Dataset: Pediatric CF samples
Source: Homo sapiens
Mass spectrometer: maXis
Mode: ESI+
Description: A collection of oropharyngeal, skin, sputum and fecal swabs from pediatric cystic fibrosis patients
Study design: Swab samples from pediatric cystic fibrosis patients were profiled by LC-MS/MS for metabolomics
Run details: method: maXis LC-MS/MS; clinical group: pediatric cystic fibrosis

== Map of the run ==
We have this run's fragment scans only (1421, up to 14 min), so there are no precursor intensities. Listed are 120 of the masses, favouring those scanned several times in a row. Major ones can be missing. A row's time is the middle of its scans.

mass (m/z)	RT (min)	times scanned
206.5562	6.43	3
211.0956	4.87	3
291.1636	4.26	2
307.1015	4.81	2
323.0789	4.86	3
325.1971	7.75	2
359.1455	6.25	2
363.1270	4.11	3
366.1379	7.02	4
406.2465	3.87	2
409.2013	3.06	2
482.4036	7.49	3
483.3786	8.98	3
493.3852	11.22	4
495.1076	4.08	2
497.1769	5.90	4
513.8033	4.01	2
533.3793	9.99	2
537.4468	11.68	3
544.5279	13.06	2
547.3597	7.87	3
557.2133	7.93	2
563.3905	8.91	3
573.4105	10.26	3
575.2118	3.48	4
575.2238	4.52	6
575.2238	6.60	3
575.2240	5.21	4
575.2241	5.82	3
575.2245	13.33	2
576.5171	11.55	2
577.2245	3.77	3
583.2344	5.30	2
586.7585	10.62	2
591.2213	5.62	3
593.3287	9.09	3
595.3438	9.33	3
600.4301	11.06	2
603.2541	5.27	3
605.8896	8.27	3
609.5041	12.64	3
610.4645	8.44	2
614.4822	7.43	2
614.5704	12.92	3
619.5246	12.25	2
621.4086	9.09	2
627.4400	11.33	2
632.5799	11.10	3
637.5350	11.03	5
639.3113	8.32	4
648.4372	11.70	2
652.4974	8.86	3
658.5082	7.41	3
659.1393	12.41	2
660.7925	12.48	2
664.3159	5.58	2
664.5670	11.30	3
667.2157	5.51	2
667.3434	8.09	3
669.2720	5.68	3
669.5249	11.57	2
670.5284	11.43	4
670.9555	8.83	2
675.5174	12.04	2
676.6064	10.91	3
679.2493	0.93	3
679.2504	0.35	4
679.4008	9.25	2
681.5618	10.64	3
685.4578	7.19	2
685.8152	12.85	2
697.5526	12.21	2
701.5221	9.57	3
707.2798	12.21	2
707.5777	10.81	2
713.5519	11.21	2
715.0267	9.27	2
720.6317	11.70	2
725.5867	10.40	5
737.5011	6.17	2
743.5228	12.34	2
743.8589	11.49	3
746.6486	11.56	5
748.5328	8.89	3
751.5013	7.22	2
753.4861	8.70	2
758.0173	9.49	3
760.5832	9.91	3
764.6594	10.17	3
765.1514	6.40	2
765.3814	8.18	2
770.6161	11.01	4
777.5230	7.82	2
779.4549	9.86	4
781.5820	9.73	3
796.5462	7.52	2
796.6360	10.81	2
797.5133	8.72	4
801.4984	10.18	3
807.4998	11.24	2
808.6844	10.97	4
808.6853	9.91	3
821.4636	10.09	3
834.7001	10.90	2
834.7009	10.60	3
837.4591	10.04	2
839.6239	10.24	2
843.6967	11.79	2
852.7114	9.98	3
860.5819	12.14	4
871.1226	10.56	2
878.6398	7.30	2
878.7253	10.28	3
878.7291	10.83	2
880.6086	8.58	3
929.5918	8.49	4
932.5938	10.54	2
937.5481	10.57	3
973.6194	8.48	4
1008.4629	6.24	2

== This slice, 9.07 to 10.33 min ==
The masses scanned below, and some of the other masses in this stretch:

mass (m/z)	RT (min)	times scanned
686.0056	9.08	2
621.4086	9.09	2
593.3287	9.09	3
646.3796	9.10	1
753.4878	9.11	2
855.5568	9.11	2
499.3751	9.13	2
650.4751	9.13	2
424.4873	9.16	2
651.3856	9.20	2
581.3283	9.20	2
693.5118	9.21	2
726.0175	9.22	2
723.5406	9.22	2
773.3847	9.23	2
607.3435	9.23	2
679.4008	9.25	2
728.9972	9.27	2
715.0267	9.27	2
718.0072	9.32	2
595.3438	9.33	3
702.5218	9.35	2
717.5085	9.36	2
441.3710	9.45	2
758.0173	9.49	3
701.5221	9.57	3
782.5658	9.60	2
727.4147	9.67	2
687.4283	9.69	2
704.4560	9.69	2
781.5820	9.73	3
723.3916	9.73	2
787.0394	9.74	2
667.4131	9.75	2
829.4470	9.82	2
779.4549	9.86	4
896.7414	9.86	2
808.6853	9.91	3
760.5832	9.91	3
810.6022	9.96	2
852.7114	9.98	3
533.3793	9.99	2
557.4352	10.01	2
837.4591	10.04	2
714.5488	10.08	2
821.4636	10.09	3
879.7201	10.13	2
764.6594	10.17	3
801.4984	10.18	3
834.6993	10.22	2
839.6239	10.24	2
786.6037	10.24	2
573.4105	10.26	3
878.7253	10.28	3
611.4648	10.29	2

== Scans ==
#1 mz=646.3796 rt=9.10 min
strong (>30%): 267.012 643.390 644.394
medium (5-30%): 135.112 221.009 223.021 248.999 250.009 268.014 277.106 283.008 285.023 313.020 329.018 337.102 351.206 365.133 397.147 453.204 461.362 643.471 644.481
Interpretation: Fragments with one fitting formula: 135.112 C5H15N2O2+. Formula: undetermined. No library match.

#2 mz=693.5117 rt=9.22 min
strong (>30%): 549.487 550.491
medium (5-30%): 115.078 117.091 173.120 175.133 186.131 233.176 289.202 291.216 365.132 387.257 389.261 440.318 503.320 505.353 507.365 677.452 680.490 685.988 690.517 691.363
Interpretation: Fragments with one fitting formula: 117.091 C6H13O2+. Formula: undetermined. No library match.

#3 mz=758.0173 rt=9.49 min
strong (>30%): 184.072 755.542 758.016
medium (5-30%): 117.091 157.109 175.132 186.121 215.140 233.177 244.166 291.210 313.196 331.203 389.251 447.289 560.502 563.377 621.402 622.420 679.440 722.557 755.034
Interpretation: Fragments with one fitting formula: 117.091 C6H13O2+. Formula: undetermined. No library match.

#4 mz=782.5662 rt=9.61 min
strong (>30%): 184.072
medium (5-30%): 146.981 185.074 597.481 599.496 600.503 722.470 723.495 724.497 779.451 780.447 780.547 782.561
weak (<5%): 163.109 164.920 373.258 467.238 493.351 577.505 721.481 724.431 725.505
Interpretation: Mass differences fit C3H9N to 723.495. Fragments: 723.495 C41H72O8P+, 597.481 C32H70O7P+, 184.072 C5H15NO4P+. Probably PC 36:4, C44H80NO8P, as [M+H]+. (p = 0.74)

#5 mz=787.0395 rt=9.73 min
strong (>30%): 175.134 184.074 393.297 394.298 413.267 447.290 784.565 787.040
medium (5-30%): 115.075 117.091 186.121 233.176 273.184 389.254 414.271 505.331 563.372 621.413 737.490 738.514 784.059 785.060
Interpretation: Fragments with one fitting formula: 117.091 C6H13O2+, 115.075 C6H11O2+. Formula: undetermined. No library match.

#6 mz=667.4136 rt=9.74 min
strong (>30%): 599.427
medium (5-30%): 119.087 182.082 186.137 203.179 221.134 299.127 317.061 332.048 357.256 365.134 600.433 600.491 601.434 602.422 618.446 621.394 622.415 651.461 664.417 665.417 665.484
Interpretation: Tentative composition C38H60NaO8+. This scan alone may not settle the call. (p = 0.80)

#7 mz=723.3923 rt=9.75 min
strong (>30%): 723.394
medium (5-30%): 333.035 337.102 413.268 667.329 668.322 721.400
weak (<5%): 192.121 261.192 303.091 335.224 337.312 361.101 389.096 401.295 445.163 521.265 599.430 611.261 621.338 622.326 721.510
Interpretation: Mass differences fit C4H8 to 667.329. Formula: undetermined. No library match.

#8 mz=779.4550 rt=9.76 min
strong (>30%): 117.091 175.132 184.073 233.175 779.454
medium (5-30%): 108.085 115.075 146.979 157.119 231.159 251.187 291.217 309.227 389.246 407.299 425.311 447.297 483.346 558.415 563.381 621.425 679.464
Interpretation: Fragments with one fitting formula: 117.091 C6H13O2+. Formula: undetermined. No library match.

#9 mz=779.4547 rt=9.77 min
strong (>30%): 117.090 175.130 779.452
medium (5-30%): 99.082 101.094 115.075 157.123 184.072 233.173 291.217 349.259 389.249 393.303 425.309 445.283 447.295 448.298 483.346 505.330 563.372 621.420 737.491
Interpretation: Fragments with one fitting formula: 157.123 C9H17O2+, 115.075 C6H11O2+. Formula: undetermined. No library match.

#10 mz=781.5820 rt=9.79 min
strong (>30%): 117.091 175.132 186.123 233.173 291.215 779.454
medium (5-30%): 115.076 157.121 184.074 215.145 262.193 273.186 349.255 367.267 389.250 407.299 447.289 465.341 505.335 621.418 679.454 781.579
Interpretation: Fragments with one fitting formula: 117.091 C6H13O2+, 115.076 C6H11O2+. Formula: undetermined. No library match.

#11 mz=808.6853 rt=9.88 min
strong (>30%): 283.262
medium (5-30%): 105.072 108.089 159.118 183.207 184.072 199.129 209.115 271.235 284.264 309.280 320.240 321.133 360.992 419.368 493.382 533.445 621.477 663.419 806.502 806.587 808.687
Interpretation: Tentatively CCCCCCCCCCCCCCCC(=O)OCCOCCOCCOCCOCCOCCOCCOCCOCCCCCCCCCCCCC or a related isomer (C45H90O10, [M+NH4]+). This scan alone may not settle the call. (p = 0.69)

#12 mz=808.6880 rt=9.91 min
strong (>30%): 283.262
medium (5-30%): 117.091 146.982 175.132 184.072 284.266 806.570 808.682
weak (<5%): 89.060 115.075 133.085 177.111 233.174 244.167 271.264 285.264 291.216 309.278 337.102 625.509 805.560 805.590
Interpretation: Tentatively CCCCCCCCCCCCCCCC(=O)OCCOCCOCCOCCOCCOCCOCCOCCOCCCCCCCCCCCCC or a related isomer (C45H90O10, [M+NH4]+). This scan alone may not settle the call. (p = 0.56)

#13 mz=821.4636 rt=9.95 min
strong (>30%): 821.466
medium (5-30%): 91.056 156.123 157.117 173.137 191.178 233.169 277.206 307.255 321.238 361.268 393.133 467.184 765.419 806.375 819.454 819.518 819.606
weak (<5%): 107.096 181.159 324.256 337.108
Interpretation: Tentative composition C42H70NaO14+. This scan alone may not settle the call.

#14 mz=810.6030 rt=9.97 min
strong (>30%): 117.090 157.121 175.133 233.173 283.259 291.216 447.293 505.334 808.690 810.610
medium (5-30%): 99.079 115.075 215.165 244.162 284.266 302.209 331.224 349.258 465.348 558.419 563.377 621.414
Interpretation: A weak lead: PC 38:4, C46H84NO8P, [M+H]+. This scan alone may not settle the call. (p = 0.69)

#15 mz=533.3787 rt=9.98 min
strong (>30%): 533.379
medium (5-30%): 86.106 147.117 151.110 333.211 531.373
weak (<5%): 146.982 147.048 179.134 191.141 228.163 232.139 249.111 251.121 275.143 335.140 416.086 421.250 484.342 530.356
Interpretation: Tentative composition C30H54NaO6+. Another ion of the same compound would help confirm this.

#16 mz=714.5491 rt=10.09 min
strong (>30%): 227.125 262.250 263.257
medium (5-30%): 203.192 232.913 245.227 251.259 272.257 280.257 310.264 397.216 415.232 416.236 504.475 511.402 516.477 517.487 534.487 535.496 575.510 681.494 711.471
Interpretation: Mass differences fit C6H12O6 to 534.487. The ion is C40H76NO9+. This scan alone may not settle the call. Some main peaks are unassigned, so the spectrum may be mixed.

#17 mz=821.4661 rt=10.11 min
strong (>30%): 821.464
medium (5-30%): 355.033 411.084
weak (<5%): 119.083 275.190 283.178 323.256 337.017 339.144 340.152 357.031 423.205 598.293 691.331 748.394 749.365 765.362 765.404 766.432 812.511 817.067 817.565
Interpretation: Mass differences fit C4H8 to 765.404. Tentative composition C42H70NaO14+. This scan alone may not settle the call.

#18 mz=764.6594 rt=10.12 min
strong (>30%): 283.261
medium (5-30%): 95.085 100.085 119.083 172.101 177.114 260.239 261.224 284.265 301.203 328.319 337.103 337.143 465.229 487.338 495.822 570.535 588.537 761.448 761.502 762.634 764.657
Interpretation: Tentative composition C43H90NO9+. This scan alone may not settle the call.

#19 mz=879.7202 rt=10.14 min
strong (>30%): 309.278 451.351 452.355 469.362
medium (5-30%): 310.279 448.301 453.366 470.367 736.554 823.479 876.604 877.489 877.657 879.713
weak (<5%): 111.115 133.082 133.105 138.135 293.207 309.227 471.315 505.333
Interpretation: Tentative composition C58H96NaO4+. This scan alone may not settle the call.

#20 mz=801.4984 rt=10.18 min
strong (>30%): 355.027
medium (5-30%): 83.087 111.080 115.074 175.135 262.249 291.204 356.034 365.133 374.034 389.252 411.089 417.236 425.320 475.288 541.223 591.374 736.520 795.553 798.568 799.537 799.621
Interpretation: Tentative composition C42H73O14+. This scan alone may not settle the call. (p = 0.83)

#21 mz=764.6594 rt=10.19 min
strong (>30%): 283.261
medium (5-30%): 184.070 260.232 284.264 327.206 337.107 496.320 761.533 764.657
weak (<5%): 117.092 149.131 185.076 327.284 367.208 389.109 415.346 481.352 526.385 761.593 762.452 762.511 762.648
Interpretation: Tentative composition C43H90NO9+. This scan alone may not settle the call.

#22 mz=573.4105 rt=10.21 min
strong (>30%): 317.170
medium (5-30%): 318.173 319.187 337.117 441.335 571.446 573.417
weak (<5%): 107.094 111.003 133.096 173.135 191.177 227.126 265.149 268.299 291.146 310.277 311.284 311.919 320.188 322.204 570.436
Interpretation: Fragments: 319.187 C17H28NaO4+, 317.170 C17H26NaO4+. Tentative composition C33H58NaO6+. (p = 0.57)

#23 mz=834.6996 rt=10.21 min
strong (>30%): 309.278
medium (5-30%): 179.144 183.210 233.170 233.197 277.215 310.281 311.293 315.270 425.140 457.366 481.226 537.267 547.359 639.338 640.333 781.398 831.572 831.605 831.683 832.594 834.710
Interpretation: Formula: undetermined. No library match.

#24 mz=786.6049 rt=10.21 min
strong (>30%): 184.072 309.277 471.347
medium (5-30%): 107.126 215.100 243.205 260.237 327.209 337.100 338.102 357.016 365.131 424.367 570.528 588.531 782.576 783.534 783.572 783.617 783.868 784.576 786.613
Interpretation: Tentative composition C43H85N3O7P+. This scan alone may not settle the call. (p = 0.71)

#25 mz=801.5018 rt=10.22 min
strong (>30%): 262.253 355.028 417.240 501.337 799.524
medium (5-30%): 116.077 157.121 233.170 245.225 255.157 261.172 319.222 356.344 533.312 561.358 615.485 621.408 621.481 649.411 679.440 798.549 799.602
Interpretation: Tentative composition C42H73O14+. This scan alone may not settle the call.

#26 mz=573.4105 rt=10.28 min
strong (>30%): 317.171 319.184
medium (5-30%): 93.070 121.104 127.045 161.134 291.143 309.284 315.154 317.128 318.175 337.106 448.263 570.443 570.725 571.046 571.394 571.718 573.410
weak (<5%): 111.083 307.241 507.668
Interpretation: Fragments: 317.171 C17H26NaO4+, 93.070 C7H9+. Tentative composition C33H58NaO6+. (p = 0.57)

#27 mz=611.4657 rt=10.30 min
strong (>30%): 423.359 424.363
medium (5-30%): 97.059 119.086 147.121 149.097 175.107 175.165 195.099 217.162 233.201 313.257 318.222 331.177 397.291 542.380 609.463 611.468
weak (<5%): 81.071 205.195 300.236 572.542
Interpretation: Tentative composition C39H63O5+. This scan alone may not settle the call. (p = 0.82)

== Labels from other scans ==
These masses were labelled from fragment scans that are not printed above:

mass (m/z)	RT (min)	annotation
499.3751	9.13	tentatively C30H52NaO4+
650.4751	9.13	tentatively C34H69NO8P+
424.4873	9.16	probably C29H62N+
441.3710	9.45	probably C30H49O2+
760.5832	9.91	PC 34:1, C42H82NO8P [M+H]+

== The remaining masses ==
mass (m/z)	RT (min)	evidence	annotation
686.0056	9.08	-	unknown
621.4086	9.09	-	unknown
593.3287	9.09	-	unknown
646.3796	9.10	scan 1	unknown
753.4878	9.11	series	likely an ethoxylated polymer, in a series 44.026 Da apart in neutral mass
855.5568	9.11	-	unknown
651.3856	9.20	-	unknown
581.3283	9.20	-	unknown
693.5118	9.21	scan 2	unknown
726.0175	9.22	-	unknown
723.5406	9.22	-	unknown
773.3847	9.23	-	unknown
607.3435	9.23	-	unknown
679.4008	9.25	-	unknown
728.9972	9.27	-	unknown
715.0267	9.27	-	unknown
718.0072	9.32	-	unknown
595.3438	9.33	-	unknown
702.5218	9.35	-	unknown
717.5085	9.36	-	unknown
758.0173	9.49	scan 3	unknown
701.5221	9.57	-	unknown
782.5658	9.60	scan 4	likely PC 36:4, C44H80NO8P [M+H]+
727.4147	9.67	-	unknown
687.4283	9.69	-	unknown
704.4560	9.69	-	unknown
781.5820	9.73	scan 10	unknown
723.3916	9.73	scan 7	unknown
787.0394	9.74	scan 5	unknown
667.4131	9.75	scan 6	tentatively C38H60NaO8+
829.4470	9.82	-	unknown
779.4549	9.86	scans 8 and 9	unknown
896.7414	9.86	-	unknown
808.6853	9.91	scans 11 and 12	tentatively CCCCCCCCCCCCCCCC(=O)OCCOCCOCCOCCOCCOCCOCCOCCOCCCCCCCCCCCCC or an isomer, C45H90O10 [M+NH4]+, usually a lab contaminant
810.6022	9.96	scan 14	tentatively PC 38:4, C46H84NO8P [M+H]+
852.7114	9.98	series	likely an ethoxylated polymer, in a series 44.026 Da apart in neutral mass
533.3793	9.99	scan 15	tentatively C30H54NaO6+
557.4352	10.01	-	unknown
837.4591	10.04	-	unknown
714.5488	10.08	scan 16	probably C40H76NO9+ (the spectrum may be mixed)
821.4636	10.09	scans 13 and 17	tentatively C42H70NaO14+
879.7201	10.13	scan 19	tentatively C58H96NaO4+
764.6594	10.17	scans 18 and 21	tentatively C43H90NO9+, in a PEG-type series, so probably a contaminant
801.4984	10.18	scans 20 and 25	tentatively C42H73O14+
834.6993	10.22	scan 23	unknown
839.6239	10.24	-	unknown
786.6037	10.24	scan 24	tentatively C43H85N3O7P+
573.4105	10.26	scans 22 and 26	tentatively C33H58NaO6+
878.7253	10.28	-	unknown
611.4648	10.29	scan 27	tentatively C39H63O5+